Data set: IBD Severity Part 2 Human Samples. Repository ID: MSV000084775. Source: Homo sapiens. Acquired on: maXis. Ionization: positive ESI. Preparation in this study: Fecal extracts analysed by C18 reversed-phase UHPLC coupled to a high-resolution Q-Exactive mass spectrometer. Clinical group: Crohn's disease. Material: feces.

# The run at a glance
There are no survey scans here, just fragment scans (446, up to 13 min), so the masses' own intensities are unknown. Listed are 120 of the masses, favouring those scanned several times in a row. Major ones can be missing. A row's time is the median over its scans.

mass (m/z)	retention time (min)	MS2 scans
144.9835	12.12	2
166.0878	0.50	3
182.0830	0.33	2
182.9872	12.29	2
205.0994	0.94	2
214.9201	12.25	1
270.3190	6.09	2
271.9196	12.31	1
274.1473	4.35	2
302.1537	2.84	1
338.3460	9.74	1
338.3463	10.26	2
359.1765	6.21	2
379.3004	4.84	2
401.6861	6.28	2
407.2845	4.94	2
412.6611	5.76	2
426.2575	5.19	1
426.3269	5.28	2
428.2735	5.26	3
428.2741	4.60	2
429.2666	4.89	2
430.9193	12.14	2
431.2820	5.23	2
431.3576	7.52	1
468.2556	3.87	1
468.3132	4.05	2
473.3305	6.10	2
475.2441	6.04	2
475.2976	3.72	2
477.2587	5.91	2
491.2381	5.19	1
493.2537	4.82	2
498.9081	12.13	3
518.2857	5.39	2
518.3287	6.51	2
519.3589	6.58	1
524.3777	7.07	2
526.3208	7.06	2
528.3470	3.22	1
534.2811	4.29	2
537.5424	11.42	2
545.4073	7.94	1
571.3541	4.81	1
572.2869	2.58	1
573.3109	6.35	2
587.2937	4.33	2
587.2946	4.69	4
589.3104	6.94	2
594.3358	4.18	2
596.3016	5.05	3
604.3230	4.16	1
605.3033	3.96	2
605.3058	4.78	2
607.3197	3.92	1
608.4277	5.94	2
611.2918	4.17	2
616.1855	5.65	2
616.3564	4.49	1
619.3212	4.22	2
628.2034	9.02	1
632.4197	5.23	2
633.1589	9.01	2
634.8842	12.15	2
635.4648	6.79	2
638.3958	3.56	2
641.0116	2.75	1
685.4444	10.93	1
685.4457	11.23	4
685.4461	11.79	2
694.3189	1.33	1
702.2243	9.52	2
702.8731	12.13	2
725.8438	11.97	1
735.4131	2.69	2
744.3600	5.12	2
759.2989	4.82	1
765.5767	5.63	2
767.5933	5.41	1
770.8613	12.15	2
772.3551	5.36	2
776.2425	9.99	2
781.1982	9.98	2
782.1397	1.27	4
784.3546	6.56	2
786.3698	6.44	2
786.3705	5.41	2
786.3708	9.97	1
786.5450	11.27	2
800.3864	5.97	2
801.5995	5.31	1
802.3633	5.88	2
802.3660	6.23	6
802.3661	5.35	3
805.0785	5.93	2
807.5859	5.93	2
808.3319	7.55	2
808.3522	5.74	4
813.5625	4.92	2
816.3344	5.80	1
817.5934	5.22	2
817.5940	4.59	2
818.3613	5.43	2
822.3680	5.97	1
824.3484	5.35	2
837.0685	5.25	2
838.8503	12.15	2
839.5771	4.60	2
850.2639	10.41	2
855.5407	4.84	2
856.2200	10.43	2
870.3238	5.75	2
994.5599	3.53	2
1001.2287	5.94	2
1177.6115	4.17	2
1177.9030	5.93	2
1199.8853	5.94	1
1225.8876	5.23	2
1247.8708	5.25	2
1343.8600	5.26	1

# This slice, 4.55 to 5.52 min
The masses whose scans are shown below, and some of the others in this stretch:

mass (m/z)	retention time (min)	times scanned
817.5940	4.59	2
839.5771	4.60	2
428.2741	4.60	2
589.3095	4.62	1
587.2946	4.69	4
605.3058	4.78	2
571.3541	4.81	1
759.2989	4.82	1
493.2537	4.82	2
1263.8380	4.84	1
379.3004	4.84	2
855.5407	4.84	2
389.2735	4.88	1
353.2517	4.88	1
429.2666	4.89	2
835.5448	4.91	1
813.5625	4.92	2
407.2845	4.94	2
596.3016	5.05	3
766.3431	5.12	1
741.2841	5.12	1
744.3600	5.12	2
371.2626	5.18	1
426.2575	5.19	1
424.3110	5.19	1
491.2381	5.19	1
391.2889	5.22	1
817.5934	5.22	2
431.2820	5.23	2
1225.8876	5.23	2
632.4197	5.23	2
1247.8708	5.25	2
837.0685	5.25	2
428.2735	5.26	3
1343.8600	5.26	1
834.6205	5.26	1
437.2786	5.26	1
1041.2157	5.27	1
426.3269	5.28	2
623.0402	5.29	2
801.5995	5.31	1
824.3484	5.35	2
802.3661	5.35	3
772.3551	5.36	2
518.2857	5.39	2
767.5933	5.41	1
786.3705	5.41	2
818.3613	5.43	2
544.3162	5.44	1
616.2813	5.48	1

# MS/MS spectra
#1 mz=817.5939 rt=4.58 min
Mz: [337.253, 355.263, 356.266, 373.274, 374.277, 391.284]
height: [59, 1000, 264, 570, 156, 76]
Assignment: The ion is C48H81O10+. Estimated probability 1.00. Class: Steroids and steroid derivatives.
Fragment ions:
  391.284 C24H39O4+
  373.274 C24H37O3+
  355.263 C24H35O2+

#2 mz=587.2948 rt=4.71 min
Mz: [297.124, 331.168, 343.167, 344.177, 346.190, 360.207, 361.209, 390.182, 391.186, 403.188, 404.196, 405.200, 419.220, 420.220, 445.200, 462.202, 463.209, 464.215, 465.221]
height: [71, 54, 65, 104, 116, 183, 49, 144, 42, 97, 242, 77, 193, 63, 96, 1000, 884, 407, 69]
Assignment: Best ion formula, uncertain: C33H39N4O6+. Estimated probability 0.74.
Candidates for C33H38N4O6 [M+H]+, with the chance of each:
  0.10 C=CC1=C(C)C(=O)NC1=CC1=NC(=Cc2[nH]c(CC3NC(=O)C(CC)=C3C)c(C)c2CCC(=O)O)C(CCC(=O)O)=C1C (in silico)
  0.90 not listed
Fragment ions:
  463.209 C28H31O6+
  445.200 C28H29O5+
  346.190 C22H24N3O+
  331.168 C23H23O2+

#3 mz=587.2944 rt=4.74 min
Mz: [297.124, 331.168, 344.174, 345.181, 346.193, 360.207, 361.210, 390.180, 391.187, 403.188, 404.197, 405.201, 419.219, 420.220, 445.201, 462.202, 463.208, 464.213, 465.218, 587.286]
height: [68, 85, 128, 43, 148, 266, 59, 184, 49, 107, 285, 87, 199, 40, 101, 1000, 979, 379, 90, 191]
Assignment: Best ion formula, uncertain: C33H39N4O6+. Estimated probability 0.74. Class: Tetrapyrroles and derivatives.
Candidates for C33H38N4O6 [M+H]+, with the chance of each:
  0.10 C=CC1=C(C)C(=O)NC1=CC1=NC(=Cc2[nH]c(CC3NC(=O)C(CC)=C3C)c(C)c2CCC(=O)O)C(CCC(=O)O)=C1C (in silico)
  0.90 not listed
Fragment ions:
  587.286 precursor
  463.208 C28H31O6+
  344.174 C22H22N3O+
  331.168 C23H23O2+

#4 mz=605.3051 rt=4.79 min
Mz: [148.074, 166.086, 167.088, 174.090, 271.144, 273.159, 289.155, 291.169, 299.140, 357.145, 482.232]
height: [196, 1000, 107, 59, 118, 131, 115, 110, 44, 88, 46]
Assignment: Likely formula C33H40N4O7 ([M+H]+, ion C33H41N4O7+). Estimated probability 0.86. Class: Tetrapyrroles and derivatives.
Fragment ions:
  482.232 C31H32NO4+
  291.169 C16H23N2O3+
  174.090 C11H12NO+
  166.086 C9H12NO2+
  148.074 C9H10NO+

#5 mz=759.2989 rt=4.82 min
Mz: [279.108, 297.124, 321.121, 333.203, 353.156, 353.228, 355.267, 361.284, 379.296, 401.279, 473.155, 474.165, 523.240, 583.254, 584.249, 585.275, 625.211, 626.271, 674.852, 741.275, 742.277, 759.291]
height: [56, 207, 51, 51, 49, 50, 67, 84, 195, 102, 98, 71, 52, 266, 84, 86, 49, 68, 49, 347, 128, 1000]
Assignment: Best ion formula, uncertain: C39H43N4O12+. A better scan would help confirm this. Estimated probability 0.74.
Fragment ions:
  759.291 precursor
  741.275 C39H41N4O11+ loss of H2O
  583.254 C33H35N4O6+

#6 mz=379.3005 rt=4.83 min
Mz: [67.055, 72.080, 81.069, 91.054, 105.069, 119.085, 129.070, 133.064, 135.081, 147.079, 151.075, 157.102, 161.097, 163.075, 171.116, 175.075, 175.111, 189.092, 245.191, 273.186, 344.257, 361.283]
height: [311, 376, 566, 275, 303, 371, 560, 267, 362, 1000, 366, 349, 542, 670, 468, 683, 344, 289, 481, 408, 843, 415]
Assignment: Best ion formula, uncertain: C22H39N2O3+. A better scan would help confirm this. Estimated probability 0.68.
Fragment ions:
  361.283 C22H37N2O2+ loss of H2O
  344.257 C22H34NO2+ loss of H2O + NH3
  245.191 C17H25O+
  175.111 C12H15O+
  175.075 C11H11O2+
  171.116 C13H15+
  163.075 C10H11O2+
  161.097 C11H13O+
  157.102 C12H13+
  151.075 C9H11O2+
  147.079 C10H11O+
  135.081 C9H11O+
  133.064 C9H9O+
  129.070 C10H9+
  119.085 C9H11+
  105.069 C8H9+
  91.054 C7H7+
  81.069 C6H9+
  72.080 C4H10N+
  67.055 C5H7+

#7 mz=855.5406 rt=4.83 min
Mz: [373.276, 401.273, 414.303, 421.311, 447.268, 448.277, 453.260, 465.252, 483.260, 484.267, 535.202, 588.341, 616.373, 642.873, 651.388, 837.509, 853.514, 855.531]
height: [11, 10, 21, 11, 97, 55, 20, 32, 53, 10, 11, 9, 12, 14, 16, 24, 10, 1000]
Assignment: Best ion formula, uncertain: C48H80KO10+. Another ion of the same compound would help confirm this. Estimated probability 0.65.
Fragment ions:
  855.531 precursor
  651.388 C34H60KO9+
  483.260 C25H39O9+
  373.276 C24H37O3+

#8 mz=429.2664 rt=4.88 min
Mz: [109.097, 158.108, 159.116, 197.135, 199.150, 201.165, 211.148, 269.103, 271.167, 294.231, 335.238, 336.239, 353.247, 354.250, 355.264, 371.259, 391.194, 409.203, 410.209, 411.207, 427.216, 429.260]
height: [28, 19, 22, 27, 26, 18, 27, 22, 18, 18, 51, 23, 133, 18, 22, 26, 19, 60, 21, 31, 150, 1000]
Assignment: Best ion formula, uncertain: C24H38NaO5+. A better scan would help confirm this.

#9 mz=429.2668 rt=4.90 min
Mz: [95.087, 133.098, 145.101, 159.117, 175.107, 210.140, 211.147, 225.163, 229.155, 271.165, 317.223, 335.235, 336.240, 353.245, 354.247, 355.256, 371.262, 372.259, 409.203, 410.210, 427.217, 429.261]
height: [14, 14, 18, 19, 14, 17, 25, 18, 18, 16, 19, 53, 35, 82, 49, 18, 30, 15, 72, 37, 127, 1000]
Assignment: Best ion formula, uncertain: C24H38NaO5+. A better scan would help confirm this. Estimated probability 0.77.
Fragment ions:
  429.261 precursor
  355.256 C22H36NaO2+ loss of C2H2O3
  229.155 C14H22NaO+
  225.163 C17H21+
  175.107 C10H16NaO+
  159.117 C12H15+
  145.101 C11H13+

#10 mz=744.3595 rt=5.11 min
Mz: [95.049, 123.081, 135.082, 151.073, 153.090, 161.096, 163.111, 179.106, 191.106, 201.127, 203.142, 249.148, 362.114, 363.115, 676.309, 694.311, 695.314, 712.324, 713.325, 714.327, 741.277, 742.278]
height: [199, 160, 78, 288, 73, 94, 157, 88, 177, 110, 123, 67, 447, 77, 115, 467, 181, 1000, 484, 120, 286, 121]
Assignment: Likely COC1C=COC2(C)Oc3c(C)c(O)c4c(O)c(c5c(nc6cc(C)ccn65)c4c3C2=O)NC(=O)C(C)=CC=CC(C)C(O)C(C)C(O)C(C)C(O)C1C (C41H49N3O10, [M+H]+). Estimated probability 0.70. Class: Macrolactams.
Candidates for C41H49N3O10 [M+H]+, with the chance of each:
  0.70 COC1C=COC2(C)Oc3c(C)c(O)c4c(O)c(c5c(nc6cc(C)ccn65)c4c3C2=O)NC(=O)C(C)=CC=CC(C)C(O)C(C)C(O)C(C)C(O)C1C
  0.30 not listed
Fragment ions:
  712.324 C40H46N3O9+ loss of CH4O
  694.311 C40H44N3O8+
  676.309 C38H46NO10+ loss of C3H4N2
  249.148 C15H21O3+
  203.142 C14H19O+
  201.127 C14H17O+
  191.106 C12H15O2+
  179.106 C11H15O2+
  163.111 C11H15O+
  161.096 C11H13O+
  153.090 C9H13O2+
  123.081 C8H11O+
  95.049 C6H7O+

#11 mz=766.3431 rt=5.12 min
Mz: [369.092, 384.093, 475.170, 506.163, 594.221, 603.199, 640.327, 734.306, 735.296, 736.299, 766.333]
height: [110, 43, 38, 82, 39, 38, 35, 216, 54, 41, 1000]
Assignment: Elutes with scan 10, and the two masses fit one molecule, C41H49N3O10, as [M+H]+ there and [M+Na]+ here. [M+Na]+ of C41H49N3O10; best candidate, uncertain: COC1C=COC2(C)Oc3c(C)c(O)c4c(O)c(c5c(nc6cc(C)ccn65)c4c3C2=O)NC(=O)C(C)=CC=CC(C)C(O)C(C)C(O)C(C)C(O)C1C. Another ion of the same compound would help confirm this. Estimated probability 0.61.
Fragment ions:
  766.333 precursor
  734.306 C40H45N3NaO9+ loss of CH4O

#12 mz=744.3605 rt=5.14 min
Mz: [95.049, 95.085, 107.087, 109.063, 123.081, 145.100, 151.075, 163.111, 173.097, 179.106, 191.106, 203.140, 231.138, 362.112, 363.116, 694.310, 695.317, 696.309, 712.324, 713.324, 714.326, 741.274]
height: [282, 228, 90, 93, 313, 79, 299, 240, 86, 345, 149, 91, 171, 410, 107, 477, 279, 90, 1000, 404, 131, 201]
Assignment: [M+H]+ of C41H49N3O10; best candidate, uncertain: COC1C=COC2(C)Oc3c(C)c(O)c4c(O)c(c5c(nc6cc(C)ccn65)c4c3C2=O)NC(=O)C(C)=CC=CC(C)C(O)C(C)C(O)C(C)C(O)C1C. Estimated probability 0.70.
Candidates for C41H49N3O10 [M+H]+, with the chance of each:
  0.70 COC1C=COC2(C)Oc3c(C)c(O)c4c(O)c(c5c(nc6cc(C)ccn65)c4c3C2=O)NC(=O)C(C)=CC=CC(C)C(O)C(C)C(O)C(C)C(O)C1C
  0.30 not listed
Fragment ions:
  712.324 C40H46N3O9+ loss of CH4O
  694.310 C40H44N3O8+
  231.138 C15H19O2+
  191.106 C12H15O2+
  179.106 C11H15O2+
  173.097 C12H13O+
  163.111 C11H15O+
  151.075 C9H11O2+
  145.100 C11H13+
  123.081 C8H11O+
  109.063 C7H9O+
  107.087 C8H11+
  95.085 C7H11+
  95.049 C6H7O+

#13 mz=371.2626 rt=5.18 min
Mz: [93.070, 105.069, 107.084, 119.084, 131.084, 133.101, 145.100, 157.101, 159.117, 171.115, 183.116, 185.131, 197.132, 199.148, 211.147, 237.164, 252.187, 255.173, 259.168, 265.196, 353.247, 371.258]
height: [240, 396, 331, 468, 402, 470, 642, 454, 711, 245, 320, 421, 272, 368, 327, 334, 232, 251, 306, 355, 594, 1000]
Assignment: The ion is C24H35O3+. Estimated probability 0.99. Class: Steroids and steroid derivatives.
Fragment ions:
  371.258 precursor
  353.247 C24H33O2+ loss of H2O
  265.196 C20H25+
  259.168 C17H23O2+
  255.173 C18H23O+
  237.164 C18H21+
  211.147 C16H19+
  199.148 C15H19+
  197.132 C15H17+
  185.131 C14H17+
  183.116 C14H15+
  171.115 C13H15+
  159.117 C12H15+
  157.101 C12H13+
  145.100 C11H13+
  133.101 C10H13+
  131.084 C10H11+
  119.084 C9H11+
  107.084 C8H11+
  105.069 C8H9+
  93.070 C7H9+

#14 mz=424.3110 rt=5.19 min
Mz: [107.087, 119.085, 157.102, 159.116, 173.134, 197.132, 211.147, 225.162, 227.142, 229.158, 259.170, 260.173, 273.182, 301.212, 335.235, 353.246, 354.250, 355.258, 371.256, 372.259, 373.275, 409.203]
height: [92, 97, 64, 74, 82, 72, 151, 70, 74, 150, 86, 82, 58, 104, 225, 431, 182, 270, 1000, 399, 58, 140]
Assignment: Likely 3-Dehydrocholic acid, CC(CCC(=O)O)C1CCC2C3C(O)CC4CC(=O)CCC4(C)C3CC(O)C12C or a close isomer (C24H38O5, [M+NH4]+). Estimated probability 0.83. Class: Steroids and steroid derivatives.
Candidates for C24H38O5 [M+NH4]+, with the chance of each:
  0.37 3-Dehydrocholic acid, CC(CCC(=O)O)C1CCC2C3C(O)CC4CC(=O)CCC4(C)C3CC(O)C12C
  0.63 not listed
Fragment ions:
  371.256 C24H35O3+ loss of 2 H2O + NH3
  353.246 C24H33O2+
  335.235 C24H31O+
  229.158 C16H21O+
  227.142 C16H19O+
  225.162 C17H21+
  211.147 C16H19+
  197.132 C15H17+
  159.116 C12H15+
  119.085 C9H11+

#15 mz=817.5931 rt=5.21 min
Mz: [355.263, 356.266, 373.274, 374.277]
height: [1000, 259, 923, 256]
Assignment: The ion is C48H81O10+. Estimated probability 1.00.
Fragment ions:
  373.274 C24H37O3+
  355.263 C24H35O2+

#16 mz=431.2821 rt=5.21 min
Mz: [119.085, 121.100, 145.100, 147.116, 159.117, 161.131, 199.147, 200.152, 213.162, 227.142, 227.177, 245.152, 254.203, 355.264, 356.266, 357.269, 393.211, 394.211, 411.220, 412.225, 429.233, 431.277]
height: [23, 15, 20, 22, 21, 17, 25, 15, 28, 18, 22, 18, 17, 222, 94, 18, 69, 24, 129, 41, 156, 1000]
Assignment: The ion is C24H40NaO5+. A better scan would help confirm this.

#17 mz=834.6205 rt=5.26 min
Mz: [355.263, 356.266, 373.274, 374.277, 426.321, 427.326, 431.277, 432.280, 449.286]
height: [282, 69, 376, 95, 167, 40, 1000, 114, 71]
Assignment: Best ion formula, uncertain: C48H84NO10+. A better scan would help confirm this. Estimated probability 0.85.
Fragment ions:
  431.277 C26H39O5+
  426.321 C24H44NO5+
  373.274 C24H37O3+
  355.263 C24H35O2+

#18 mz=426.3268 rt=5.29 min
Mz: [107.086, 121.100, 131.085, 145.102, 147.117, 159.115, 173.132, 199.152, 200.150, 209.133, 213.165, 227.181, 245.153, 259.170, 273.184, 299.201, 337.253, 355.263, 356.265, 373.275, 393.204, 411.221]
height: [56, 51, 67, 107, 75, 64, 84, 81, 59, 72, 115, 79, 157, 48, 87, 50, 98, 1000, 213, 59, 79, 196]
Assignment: cholic acid, CC(CCC(=O)O)C1CCC2C3C(O)CC4CC(O)CCC4(C)C3CC(O)C12C or a close isomer (C24H40O5, [M+NH4]+). Estimated probability 0.97. Class: Steroids and steroid derivatives.
Candidates for C24H40O5 [M+NH4]+, with the chance of each:
  0.28 cholic acid, CC(CCC(=O)O)C1CCC2C3C(O)CC4CC(O)CCC4(C)C3CC(O)C12C
  0.07 CC(CCC(=O)O)C1C(O)CC2C3C(O)CC4CCCCC4(C)C3CC(O)C21C
  0.07 CC(CCC(=O)O)C1CC(O)C2C3CCC4CC(O)CCC4(C)C3C(O)CC12C
  0.06 1,3,12-Trihydroxycholan-24-oic acid, CC(CCC(=O)O)C1CCC2C3CCC4CC(O)CC(O)C4(C)C3CC(O)C12C
  0.06 avicholic acid, CC(CCC(=O)O)C1C(O)CC2C3C(O)CC4CC(O)CCC4(C)C3CCC21C
  0.46 not listed
Fragment ions:
  373.275 C24H37O3+ loss of 2 H2O + NH3
  355.263 C24H35O2+
  337.253 C24H33O+
  213.165 C16H21+
  209.133 C16H17+
  173.132 C13H17+
  159.115 C12H15+
  147.117 C11H15+
  145.102 C11H13+
  131.085 C10H11+
  121.100 C9H13+
  107.086 C8H11+

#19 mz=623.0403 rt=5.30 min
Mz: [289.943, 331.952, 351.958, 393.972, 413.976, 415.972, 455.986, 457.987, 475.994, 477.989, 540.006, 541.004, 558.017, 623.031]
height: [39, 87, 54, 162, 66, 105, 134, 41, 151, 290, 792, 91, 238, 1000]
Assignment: Likely inorganic or metal-containing ion. A better scan would help confirm this. Estimated probability 0.73.

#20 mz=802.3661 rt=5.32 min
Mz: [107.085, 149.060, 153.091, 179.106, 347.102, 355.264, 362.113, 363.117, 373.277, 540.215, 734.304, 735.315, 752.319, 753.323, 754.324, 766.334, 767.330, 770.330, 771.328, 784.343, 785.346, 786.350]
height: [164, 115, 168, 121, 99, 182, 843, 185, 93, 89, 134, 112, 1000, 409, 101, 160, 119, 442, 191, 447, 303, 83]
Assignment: Likely formula C43H51N3O12 ([M+H]+, ion C43H52N3O12+). Estimated probability 0.97. Class: Macrolactams.
Candidates for C43H51N3O12 [M+H]+, with the chance of each:
  0.07 COC1C=COC2(C)Oc3c(C)c(O)c4c(O)c(c5c(nc6cc(C)ccn65)c4c3C2=O)NC(=O)C(CO)=CC=CC(C)C(O)C(C)C(O)C(C)C(OC(C)=O)C1C
  0.06 COC1C=COC2(C)Oc3c(C)c(O)c4c(O)c(c5c(nc6cc(C)ccn65)c4c3C2=O)NC(=O)C(C)=CC=CC(CO)C(O)C(C)C(O)C(C)C(OC(C)=O)C1C
  0.03 COC1C=COC2(C)Oc3c(C)c(O)c4c(O)c(c5c(nc6cc(C)ccn65)c4c3C2=O)NC(=O)C(C)=CC=CC(C)(O)C(O)C(C)C(O)C(C)C(OC(C)=O)C1C (in silico)
  0.84 not listed
Fragment ions:
  784.343 C43H50N3O11+ loss of H2O
  770.330 C42H48N3O11+ loss of CH4O
  766.334 C43H48N3O10+ loss of 2 H2O
  752.319 C42H46N3O10+
  734.304 C42H44N3O9+
  355.264 C24H35O2+
  179.106 C11H15O2+
  153.091 C9H13O2+
  149.060 C9H9O2+
  107.085 C8H11+

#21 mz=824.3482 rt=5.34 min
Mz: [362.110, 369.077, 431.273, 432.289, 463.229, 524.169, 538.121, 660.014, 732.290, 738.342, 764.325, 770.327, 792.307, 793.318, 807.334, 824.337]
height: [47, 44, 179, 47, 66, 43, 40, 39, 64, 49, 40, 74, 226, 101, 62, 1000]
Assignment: Elutes with scan 20, and the two masses fit one molecule, C43H51N3O12, as [M+H]+ there and [M+Na]+ here. [M+Na]+ of C43H51N3O12; a weak lead is COC1C=COC2(C)Oc3c(C)c(O)c4c(O)c(c5c(nc6cc(C)ccn65)c4c3C2=O)NC(=O)C(C)=CC=CC(C)C(O)C(CO)C(O)C(C)C(OC(C)=O)C1C or something close to it. Another ion of the same compound would help confirm this. Estimated probability 0.51.
Fragment ions:
  824.337 precursor
  792.307 C42H47N3NaO11+ loss of CH4O

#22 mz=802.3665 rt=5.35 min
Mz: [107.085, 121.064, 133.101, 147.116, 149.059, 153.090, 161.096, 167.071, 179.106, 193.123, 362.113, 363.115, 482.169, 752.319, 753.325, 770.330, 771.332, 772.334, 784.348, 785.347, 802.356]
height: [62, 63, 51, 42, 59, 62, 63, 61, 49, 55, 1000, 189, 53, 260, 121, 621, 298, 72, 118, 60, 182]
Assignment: Comes out with scan 21, and the two masses fit one molecule, C43H51N3O12, as [M+Na]+ there and [M+H]+ here. That would make the ion C43H52N3O12+.
Candidates for C43H51N3O12 [M+H]+, with the chance of each:
  0.07 COC1C=COC2(C)Oc3c(C)c(O)c4c(O)c(c5c(nc6cc(C)ccn65)c4c3C2=O)NC(=O)C(CO)=CC=CC(C)C(O)C(C)C(O)C(C)C(OC(C)=O)C1C
  0.06 COC1C=COC2(C)Oc3c(C)c(O)c4c(O)c(c5c(nc6cc(C)ccn65)c4c3C2=O)NC(=O)C(C)=CC=CC(CO)C(O)C(C)C(O)C(C)C(OC(C)=O)C1C
  0.03 COC1C=COC2(C)Oc3c(C)c(O)c4c(O)c(c5c(nc6cc(C)ccn65)c4c3C2=O)NC(=O)C(C)=CC=CC(C)(O)C(O)C(C)C(O)C(C)C(OC(C)=O)C1C (in silico)
  0.84 not listed
Fragment ions:
  802.356 precursor
  784.348 C43H50N3O11+ loss of H2O
  770.330 C42H48N3O11+ loss of CH4O
  752.319 C42H46N3O10+
  193.123 C12H17O2+
  179.106 C11H15O2+
  161.096 C11H13O+
  153.090 C9H13O2+
  149.059 C9H9O2+
  147.116 C11H15+
  133.101 C10H13+
  121.064 C8H9O+
  107.085 C8H11+

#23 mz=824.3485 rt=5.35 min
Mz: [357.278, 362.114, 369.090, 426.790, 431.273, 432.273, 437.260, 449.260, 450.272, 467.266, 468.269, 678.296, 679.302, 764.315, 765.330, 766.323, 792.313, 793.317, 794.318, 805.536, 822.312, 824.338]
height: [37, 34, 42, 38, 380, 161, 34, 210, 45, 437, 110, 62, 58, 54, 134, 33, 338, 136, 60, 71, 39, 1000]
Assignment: Appears at about the same time as scan 20, and together they fit one molecule, C43H51N3O12, as [M+H]+ there and [M+Na]+ here. So this ion is probably C43H51N3NaO12+.
Fragment ions:
  824.338 precursor
  792.313 C42H47N3NaO11+ loss of CH4O
  765.330 C42H50N2NaO10+ loss of CHNO2

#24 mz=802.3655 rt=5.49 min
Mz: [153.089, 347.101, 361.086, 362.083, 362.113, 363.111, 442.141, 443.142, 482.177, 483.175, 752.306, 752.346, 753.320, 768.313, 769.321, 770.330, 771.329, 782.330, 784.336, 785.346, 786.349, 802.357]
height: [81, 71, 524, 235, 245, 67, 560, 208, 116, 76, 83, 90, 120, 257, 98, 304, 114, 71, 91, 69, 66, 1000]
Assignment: Elutes with scan 21, and the two masses fit one molecule, C43H51N3O12, as [M+Na]+ there and [M+H]+ here. So this ion is probably C43H52N3O12+.
Candidates for C43H51N3O12 [M+H]+, with the chance of each:
  0.06 COC1C=COC2(C)Oc3c(C)c(O)c4c(O)c(c5c(nc6cc(C)ccn65)c4c3C2=O)NC(=O)C(CO)=CC=CC(C)C(O)C(C)C(O)C(C)C(OC(C)=O)C1C
  0.05 COC1C=COC2(C)Oc3c(C)c(O)c4c(O)c(c5c(nc6cc(C)ccn65)c4c3C2=O)NC(=O)C(C)=CC=CC(CO)C(O)C(C)C(O)C(C)C(OC(C)=O)C1C
  0.03 COC1C=COC2(C)Oc3c(C)c(O)c4c(O)c(c5c(nc6cc(C)ccn65)c4c3C2=O)NC(=O)C(C)=CC=CC(C)(O)C(O)C(C)C(O)C(C)C(OC(C)=O)C1C (in silico)
  0.86 not listed
Fragment ions:
  802.357 precursor
  784.336 C43H50N3O11+ loss of H2O
  770.330 C42H48N3O11+ loss of CH4O
  768.313 C42H46N3O11+

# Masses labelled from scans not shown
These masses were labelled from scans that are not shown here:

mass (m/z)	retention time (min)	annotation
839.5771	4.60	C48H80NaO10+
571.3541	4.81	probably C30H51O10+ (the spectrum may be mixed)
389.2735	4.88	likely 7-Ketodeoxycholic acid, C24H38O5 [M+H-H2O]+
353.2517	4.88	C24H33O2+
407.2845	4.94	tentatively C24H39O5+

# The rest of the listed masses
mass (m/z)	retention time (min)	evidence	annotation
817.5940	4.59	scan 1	C48H81O10+
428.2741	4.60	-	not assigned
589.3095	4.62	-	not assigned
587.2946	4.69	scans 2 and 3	tentatively C33H39N4O6+
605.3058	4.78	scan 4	probably C33H40N4O7 [M+H]+
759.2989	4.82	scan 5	tentatively C39H43N4O12+
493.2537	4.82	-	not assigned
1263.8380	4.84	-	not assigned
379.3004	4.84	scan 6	tentatively C22H39N2O3+
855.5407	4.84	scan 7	tentatively C48H80KO10+
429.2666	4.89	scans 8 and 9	tentatively C24H38NaO5+
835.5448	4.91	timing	probably [2M+Na]+ of the molecule that gives 389.2735 (likely 7-Ketodeoxycholic acid)
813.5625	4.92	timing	probably [2M+H]+ of the molecule that gives 389.2735 (likely 7-Ketodeoxycholic acid)
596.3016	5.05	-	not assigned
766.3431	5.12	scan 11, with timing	probably [M+Na]+ of the molecule that gives 744.3600 (C41H49N3O10)
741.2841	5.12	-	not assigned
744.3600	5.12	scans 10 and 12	likely COC1C=COC2(C)Oc3c(C)c(O)c4c(O)c(c5c(nc6cc(C)ccn65)c4c3C2=O)NC(=O)C(C)=CC=CC(C)C(O)C(C)C(O)C(C)C(O)C1C, C41H49N3O10 [M+H]+
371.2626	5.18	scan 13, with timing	probably [M+H-2H2O]+ of the molecule that gives 424.3110 (likely 3-Dehydrocholic acid or an isomer)
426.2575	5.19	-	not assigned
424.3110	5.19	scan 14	likely 3-Dehydrocholic acid or an isomer, C24H38O5 [M+NH4]+
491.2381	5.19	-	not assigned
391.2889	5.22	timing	probably [M+H-H2O]+ of the molecule that gives 426.3269 (cholic acid or an isomer)
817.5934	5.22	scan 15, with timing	probably [2M+H]+ of the molecule that gives 426.3269 (cholic acid or an isomer)
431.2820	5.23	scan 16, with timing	probably [M+Na]+ of the molecule that gives 426.3269 (cholic acid or an isomer)
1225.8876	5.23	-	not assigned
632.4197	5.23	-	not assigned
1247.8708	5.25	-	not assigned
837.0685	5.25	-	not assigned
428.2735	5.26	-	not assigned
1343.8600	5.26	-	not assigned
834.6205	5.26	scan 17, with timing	probably [2M+NH4]+ of the molecule that gives 426.3269 (cholic acid or an isomer)
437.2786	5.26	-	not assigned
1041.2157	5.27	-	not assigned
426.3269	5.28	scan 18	cholic acid or an isomer, C24H40O5 [M+NH4]+
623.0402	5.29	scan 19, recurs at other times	probably an inorganic or metal-containing ion (perhaps background, or a peak's tail)
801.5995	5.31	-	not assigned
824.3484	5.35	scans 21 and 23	tentatively COC1C=COC2(C)Oc3c(C)c(O)c4c(O)c(c5c(nc6cc(C)ccn65)c4c3C2=O)NC(=O)C(C)=CC=CC(C)C(O)C(CO)C(O)C(C)C(OC(C)=O)C1C or an isomer, C43H51N3O12 [M+Na]+
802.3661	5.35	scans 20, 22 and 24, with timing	probably [M+H]+ of the molecule that gives 824.3484 (C43H51N3O12)
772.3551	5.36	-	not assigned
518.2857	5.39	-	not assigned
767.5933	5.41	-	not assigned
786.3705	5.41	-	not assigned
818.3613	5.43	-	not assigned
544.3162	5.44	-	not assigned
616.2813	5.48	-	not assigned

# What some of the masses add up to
- At 4.88 min, 3 masses probably come from one molecule, likely 7-Ketodeoxycholic acid (C24H38O5): 389.2735 [M+H-H2O]+, 813.5625 [2M+H]+ and 835.5448 [2M+Na]+.
- At 5.12 min, 2 masses probably come from one molecule, likely COC1C=COC2(C)Oc3c(C)c(O)c4c(O)c(c5c(nc6cc(C)ccn65)c4c3C2=O)NC(=O)C(C)=CC=CC(C)C(O)C(C)C(O)C(C)C(O)C1C (C41H49N3O10): 744.3600 [M+H]+ and 766.3431 [M+Na]+.
- At 5.19 min, 2 masses probably come from one molecule, likely 3-Dehydrocholic acid or an isomer (C24H38O5): 424.3110 [M+NH4]+ and 371.2626 [M+H-2H2O]+.
- At 5.28 min, 5 masses probably come from one molecule, cholic acid or an isomer (C24H40O5): 426.3269 [M+NH4]+, 431.2820 [M+Na]+, 391.2889 [M+H-H2O]+, 817.5934 [2M+H]+ and 834.6205 [2M+NH4]+.
- At 5.35 min, 2 masses probably come from one molecule, tentatively COC1C=COC2(C)Oc3c(C)c(O)c4c(O)c(c5c(nc6cc(C)ccn65)c4c3C2=O)NC(=O)C(C)=CC=CC(C)C(O)C(CO)C(O)C(C)C(OC(C)=O)C1C or an isomer (C43H51N3O12): 824.3484 [M+Na]+ and 802.3661 [M+H]+.